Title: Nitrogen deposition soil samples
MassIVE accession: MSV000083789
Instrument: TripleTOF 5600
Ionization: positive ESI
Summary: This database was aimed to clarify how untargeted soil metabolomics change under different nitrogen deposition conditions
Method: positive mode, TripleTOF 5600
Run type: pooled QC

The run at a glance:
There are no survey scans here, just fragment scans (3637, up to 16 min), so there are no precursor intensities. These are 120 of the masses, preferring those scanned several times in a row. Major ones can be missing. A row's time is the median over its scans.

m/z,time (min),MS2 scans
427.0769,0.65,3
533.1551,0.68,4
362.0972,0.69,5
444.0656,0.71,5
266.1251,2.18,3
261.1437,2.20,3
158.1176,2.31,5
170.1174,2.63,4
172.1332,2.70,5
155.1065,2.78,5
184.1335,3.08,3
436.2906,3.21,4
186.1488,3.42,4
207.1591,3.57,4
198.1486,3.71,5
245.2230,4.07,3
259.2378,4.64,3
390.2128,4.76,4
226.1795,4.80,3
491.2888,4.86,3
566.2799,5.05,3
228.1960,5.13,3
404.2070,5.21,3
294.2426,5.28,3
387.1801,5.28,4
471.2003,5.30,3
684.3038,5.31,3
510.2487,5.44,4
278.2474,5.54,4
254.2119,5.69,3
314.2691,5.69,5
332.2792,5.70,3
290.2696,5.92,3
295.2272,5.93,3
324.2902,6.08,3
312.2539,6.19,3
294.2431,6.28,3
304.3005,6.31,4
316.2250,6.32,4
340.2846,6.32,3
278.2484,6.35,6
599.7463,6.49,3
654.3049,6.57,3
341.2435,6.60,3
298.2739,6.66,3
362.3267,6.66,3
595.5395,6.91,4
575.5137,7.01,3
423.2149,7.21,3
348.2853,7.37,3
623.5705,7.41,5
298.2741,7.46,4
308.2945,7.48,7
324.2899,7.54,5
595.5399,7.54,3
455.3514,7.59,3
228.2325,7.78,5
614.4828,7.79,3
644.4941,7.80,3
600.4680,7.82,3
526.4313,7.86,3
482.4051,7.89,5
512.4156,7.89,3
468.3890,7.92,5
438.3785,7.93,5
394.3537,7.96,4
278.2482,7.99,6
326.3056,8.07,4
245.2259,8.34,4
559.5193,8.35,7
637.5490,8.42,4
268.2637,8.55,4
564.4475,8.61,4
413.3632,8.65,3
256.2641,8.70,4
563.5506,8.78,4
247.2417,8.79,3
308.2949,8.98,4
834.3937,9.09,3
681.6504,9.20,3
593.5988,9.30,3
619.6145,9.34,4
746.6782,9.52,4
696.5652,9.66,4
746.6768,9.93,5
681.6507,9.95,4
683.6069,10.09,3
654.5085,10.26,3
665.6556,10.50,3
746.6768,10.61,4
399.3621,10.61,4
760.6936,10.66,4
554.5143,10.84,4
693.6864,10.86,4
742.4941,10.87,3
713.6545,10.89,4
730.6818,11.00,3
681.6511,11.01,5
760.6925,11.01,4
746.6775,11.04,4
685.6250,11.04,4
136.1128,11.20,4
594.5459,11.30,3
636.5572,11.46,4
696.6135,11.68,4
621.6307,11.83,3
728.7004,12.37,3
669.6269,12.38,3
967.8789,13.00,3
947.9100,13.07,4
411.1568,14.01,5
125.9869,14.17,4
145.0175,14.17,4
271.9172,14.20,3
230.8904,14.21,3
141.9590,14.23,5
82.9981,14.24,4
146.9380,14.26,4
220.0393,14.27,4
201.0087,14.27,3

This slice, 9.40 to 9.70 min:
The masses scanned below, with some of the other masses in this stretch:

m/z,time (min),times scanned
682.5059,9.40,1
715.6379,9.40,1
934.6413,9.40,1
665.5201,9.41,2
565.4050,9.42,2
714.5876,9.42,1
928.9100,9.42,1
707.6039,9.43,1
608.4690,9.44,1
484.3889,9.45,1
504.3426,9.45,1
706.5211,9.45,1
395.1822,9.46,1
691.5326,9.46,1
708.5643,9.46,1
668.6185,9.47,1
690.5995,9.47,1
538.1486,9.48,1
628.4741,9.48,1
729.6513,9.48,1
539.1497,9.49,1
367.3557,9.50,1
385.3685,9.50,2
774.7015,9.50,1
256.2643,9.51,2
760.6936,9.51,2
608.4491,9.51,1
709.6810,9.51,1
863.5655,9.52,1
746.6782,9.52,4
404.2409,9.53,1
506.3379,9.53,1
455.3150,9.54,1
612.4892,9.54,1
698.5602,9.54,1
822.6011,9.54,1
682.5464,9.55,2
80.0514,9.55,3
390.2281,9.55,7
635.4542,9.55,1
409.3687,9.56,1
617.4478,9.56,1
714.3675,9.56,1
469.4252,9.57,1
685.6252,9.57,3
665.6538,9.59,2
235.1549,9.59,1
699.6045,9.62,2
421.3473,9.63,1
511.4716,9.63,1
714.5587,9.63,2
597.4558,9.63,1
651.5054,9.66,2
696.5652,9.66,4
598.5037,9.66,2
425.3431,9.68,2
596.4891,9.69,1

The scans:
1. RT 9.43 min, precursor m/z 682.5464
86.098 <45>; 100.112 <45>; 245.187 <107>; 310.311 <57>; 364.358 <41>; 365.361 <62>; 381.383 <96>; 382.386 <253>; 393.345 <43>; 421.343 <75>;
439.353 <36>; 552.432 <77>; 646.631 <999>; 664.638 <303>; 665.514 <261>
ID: Ion formula probably C37H72N5O6+. This ion alone may not settle the call. Some main peaks are unassigned, so the spectrum may be mixed.

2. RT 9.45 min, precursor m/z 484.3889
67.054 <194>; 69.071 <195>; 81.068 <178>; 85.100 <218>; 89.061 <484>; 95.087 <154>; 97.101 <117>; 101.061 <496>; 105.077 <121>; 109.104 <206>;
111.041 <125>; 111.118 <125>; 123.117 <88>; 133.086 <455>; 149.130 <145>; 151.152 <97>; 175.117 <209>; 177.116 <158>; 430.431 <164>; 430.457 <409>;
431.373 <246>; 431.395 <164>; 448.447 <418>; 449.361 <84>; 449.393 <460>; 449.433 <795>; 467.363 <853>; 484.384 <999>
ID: Mass differences fit NH3 to 467.363. By mass alone: 101.061 C5H9O2+, 95.087 C7H11+, 89.061 C4H9O2+, 85.100 C6H13+, 69.071 C5H9+.

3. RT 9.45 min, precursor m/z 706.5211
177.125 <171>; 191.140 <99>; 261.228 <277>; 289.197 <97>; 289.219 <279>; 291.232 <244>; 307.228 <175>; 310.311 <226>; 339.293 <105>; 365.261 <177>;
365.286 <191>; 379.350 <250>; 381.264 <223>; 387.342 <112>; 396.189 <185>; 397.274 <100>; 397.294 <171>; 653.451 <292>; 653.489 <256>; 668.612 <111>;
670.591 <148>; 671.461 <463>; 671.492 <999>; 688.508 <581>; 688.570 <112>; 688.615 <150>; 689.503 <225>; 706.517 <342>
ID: Mass differences fit H2O to 688.508.

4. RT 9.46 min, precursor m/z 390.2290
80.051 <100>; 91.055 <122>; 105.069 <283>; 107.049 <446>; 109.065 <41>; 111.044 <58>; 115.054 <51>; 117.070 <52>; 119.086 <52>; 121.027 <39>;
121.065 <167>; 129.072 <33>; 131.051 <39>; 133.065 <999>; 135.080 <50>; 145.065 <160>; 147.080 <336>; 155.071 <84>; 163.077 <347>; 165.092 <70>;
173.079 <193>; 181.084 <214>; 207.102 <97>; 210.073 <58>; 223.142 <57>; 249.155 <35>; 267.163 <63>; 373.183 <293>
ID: Ion formula C22H32NO5+; adduct and structure open. Confidence 0.99.

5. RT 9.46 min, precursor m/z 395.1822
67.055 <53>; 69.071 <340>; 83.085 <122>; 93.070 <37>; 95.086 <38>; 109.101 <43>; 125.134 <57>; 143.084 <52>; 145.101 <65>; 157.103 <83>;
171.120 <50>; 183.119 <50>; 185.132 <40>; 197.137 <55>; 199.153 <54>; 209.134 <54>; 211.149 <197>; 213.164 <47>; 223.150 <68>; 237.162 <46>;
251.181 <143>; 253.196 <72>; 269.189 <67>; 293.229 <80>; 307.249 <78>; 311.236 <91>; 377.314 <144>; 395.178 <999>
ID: By mass alone: 157.103 C12H13+, 109.101 C8H13+, 83.085 C6H11+, 69.071 C5H9+, 67.055 C5H7+.

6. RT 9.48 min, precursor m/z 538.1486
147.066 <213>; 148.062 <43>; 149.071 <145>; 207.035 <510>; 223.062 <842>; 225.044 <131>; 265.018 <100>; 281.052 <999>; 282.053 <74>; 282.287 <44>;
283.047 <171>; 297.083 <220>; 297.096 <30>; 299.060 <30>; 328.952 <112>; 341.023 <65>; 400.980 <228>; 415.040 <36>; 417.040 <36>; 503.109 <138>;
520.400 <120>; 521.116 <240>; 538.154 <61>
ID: Reads as siloxane background ion. Confidence 0.95.

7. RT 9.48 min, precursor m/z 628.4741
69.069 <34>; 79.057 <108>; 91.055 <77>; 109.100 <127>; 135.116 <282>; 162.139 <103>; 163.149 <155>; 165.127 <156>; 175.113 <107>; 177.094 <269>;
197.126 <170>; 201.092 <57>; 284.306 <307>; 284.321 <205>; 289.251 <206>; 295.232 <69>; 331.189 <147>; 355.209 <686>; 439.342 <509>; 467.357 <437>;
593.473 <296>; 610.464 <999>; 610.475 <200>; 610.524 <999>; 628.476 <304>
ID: Formula candidates: C34H66N3O5S+, score 0.08. Mass differences fit H2O to 610.464. By mass alone: 163.149 C12H19+, 91.055 C7H7+.

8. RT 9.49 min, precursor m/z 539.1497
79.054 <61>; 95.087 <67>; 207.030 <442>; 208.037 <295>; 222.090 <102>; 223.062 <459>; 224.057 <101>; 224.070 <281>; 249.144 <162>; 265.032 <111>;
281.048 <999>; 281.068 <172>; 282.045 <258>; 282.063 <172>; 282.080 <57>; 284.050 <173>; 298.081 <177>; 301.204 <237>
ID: Formula candidates: C23H27N2O13+, score 0.17. By mass alone: 79.054 C6H7+.

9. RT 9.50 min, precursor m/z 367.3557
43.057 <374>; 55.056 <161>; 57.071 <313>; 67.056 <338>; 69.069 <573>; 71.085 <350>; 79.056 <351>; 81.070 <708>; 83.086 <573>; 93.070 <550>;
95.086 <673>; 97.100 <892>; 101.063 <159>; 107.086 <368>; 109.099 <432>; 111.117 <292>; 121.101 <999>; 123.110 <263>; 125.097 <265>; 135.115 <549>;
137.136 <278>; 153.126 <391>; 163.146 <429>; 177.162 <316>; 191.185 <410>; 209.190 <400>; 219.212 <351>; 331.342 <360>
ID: C24H47O2+; most likely C24H46O2 as [M+H]+. No structure assigned. Confidence 0.78.

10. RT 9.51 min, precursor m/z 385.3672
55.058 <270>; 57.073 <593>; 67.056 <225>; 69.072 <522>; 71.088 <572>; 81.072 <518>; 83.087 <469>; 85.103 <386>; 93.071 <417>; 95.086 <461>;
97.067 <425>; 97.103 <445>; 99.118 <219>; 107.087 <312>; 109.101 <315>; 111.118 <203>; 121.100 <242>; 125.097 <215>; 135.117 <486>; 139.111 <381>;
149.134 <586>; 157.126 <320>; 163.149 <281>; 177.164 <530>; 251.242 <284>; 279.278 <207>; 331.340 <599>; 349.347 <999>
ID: Ion formula C24H49O3+; adduct and structure open. This scan alone may not settle the call.

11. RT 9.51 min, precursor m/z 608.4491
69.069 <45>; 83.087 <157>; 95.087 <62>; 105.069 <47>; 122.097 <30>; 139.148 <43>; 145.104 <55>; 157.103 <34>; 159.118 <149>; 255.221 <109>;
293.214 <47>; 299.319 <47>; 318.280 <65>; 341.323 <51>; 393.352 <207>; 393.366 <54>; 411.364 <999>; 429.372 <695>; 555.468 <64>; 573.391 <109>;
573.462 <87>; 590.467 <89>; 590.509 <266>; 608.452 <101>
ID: Ion formula probably C35H62NO7+. This scan alone may not settle the call. Confidence 0.79.

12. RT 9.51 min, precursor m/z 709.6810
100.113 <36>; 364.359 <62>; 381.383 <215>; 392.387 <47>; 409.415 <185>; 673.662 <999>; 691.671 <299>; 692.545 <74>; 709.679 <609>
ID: C44H89N2O4+; most likely C44H88N2O4 as [M+H]+. No structure assigned. Confidence 0.91. Class: Fatty Acyls.
Candidates for C44H88N2O4 [M+H]+, with the chance of each: CCCCCCC(O)CCCCCCCCCCC(=O)NCCCCCCCCNC(=O)CCCCCCCCCCC(O)CCCCCC (in silico), p=0.13; 2-hydroxy-N-[4-(2-hydroxyicosanoylamino)butyl]icosanamide, CCCCCCCCCCCCCCCCCCC(O)C(=O)NCCCCNC(=O)C(O)CCCCCCCCCCCCCCCCCC, p=0.04; CCCCCCCCC(O)CCCCCCCCCCC(=O)NCCCCCCNC(=O)CCCCCCCCCCC(O)CCCCCC (in silico), p=0.03; none of these, p=0.80

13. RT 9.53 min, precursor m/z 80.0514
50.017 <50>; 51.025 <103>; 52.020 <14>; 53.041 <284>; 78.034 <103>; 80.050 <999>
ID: Ion formula C5H6N+; adduct and structure open.

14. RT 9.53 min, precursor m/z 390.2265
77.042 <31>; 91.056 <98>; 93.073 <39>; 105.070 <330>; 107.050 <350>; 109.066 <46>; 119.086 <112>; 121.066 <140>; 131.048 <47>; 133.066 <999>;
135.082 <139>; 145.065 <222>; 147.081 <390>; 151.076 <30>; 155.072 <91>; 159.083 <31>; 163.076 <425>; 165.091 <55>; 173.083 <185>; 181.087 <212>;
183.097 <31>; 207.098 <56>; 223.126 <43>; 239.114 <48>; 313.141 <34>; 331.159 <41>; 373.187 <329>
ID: Ion formula C22H32NO5+; adduct and structure open. Confidence 0.99.

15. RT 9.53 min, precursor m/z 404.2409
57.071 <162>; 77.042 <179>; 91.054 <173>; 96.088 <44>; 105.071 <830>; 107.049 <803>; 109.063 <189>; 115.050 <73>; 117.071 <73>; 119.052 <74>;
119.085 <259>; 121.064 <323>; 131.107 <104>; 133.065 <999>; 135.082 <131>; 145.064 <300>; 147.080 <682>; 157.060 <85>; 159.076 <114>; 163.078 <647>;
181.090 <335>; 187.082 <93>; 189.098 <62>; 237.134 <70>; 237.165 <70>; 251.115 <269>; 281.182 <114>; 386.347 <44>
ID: C23H34NO5+; most likely C23H33NO5 as [M+H]+. No structure assigned. Confidence 0.87.

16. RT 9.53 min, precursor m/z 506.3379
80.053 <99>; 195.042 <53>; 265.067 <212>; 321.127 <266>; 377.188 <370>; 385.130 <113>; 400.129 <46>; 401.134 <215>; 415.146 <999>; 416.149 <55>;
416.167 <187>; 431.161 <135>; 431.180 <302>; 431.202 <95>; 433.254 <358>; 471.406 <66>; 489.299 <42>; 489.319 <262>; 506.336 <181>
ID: Ion formula probably C29H49NO4P+. This scan alone may not settle the call. Some main peaks are unassigned, so the spectrum may be mixed.

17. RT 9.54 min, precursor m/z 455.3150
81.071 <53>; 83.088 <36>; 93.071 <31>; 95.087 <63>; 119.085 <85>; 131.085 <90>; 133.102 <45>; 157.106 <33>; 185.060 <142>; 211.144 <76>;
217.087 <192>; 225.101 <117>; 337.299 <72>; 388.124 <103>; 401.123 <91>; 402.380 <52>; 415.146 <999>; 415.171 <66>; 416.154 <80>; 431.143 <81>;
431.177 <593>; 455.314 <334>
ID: Ion formula probably C29H43O4+. The call may need more than this one scan.

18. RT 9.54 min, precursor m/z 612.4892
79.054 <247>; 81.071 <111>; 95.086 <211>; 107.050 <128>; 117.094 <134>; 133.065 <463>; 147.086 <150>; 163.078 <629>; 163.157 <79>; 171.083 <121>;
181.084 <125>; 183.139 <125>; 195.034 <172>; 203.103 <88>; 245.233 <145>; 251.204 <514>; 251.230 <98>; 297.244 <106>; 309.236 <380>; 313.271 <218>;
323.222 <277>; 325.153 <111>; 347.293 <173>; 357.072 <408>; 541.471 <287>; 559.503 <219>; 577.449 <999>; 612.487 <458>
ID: By mass alone: 95.086 C7H11+, 81.071 C6H9+.

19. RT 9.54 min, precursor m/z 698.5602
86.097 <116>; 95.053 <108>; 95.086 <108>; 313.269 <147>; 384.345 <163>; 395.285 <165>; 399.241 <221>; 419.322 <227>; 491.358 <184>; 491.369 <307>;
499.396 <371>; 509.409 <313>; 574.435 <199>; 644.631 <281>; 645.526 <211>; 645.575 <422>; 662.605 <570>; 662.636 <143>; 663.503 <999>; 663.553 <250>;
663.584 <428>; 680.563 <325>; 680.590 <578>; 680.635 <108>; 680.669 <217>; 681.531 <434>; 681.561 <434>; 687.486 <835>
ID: Mass differences fit NH3 to 681.531. By mass alone: 95.086 C7H11+, 86.097 C5H12N+.

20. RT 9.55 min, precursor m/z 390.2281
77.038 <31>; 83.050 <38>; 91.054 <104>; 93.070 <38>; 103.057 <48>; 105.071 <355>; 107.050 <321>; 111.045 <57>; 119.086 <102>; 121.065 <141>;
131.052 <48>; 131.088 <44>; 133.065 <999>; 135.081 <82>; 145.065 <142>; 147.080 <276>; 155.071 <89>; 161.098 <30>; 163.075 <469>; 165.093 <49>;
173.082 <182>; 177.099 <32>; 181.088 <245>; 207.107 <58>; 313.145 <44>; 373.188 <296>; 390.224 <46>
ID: Ion formula C22H32NO5+; adduct and structure open. Confidence 0.99.

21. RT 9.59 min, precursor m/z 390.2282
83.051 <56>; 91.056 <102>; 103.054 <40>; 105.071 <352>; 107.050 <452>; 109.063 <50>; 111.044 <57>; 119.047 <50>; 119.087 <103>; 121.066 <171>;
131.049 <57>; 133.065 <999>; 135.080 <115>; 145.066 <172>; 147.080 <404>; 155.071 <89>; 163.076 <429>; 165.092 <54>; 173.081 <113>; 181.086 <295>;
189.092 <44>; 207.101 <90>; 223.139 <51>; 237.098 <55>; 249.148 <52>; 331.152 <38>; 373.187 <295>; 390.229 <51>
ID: Ion formula C22H32NO5+; adduct and structure open. Confidence 0.99.

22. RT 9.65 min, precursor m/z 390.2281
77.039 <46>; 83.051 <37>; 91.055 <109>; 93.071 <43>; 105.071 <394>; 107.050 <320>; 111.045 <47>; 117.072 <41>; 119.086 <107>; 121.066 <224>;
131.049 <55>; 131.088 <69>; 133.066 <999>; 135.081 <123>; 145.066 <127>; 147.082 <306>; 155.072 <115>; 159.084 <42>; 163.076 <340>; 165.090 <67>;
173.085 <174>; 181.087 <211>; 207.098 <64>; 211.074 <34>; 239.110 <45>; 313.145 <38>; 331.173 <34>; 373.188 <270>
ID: Ion formula C22H32NO5+; adduct and structure open. Confidence 0.99.

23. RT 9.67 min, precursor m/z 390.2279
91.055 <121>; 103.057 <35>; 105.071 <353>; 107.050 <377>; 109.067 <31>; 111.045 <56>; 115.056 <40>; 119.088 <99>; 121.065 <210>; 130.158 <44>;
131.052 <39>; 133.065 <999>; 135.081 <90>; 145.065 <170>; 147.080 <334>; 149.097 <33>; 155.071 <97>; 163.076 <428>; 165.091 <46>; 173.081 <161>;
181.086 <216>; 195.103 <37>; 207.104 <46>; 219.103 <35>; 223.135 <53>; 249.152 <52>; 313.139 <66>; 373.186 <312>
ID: Ion formula C22H32NO5+; adduct and structure open. Confidence 0.99.

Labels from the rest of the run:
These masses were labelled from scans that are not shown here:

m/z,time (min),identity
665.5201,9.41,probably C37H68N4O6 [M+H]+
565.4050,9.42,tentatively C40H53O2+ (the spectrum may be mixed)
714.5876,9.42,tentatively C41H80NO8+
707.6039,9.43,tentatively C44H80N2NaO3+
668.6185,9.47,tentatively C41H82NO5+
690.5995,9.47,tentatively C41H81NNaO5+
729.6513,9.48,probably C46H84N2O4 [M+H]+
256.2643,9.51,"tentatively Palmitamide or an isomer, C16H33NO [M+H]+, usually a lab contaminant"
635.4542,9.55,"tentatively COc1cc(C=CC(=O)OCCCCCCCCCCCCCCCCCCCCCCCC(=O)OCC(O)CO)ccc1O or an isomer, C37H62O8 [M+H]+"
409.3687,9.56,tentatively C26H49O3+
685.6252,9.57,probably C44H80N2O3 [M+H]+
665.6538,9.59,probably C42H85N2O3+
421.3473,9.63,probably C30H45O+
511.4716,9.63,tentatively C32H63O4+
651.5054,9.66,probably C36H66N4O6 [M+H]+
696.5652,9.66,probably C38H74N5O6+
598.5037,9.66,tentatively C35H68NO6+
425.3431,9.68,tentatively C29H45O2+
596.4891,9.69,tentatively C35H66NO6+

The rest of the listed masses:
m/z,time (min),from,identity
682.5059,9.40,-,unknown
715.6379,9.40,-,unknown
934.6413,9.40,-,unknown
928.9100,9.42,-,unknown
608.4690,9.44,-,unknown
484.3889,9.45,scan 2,unknown
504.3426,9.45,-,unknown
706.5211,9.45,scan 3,unknown
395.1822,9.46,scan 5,unknown
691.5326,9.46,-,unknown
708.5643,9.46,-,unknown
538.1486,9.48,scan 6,probably a siloxane background ion
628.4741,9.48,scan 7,unknown
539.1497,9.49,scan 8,unknown
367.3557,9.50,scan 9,probably C24H46O2 [M+H]+
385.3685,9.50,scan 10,probably C24H49O3+
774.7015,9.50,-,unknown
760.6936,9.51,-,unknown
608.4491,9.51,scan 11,tentatively C35H62NO7+
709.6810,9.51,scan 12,probably C44H88N2O4 [M+H]+
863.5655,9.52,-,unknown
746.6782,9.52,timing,probably [M+NH4]+ of the molecule that gives 729.6513 (C46H84N2O4)
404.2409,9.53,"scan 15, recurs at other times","probably C23H33NO5 [M+H]+ (perhaps background, or a peak's tail)"
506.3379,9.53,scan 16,tentatively C29H49NO4P+ (the spectrum may be mixed)
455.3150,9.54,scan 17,tentatively C29H43O4+
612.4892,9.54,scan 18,unknown
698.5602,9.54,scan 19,unknown
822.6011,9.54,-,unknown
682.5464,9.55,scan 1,tentatively C37H72N5O6+ (the spectrum may be mixed)
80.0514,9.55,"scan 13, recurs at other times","probably C5H6N+ (perhaps background, or a peak's tail)"
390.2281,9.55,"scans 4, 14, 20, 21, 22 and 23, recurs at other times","C22H32NO5+ (perhaps background, or a peak's tail)"
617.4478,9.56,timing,probably [M+H-H2O]+ of the molecule that gives 635.4542 (C37H62O8)
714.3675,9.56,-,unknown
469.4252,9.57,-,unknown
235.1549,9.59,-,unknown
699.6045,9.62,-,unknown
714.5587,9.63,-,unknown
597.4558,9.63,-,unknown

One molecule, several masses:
- At 9.48 min, 2 masses probably come from one molecule, C46H84N2O4: 729.6513 [M+H]+ and 746.6782 [M+NH4]+.
- At 9.55 min, 2 masses probably come from one molecule, tentatively COc1cc(C=CC(=O)OCCCCCCCCCCCCCCCCCCCCCCCC(=O)OCC(O)CO)ccc1O or an isomer (C37H62O8): 635.4542 [M+H]+ and 617.4478 [M+H-H2O]+.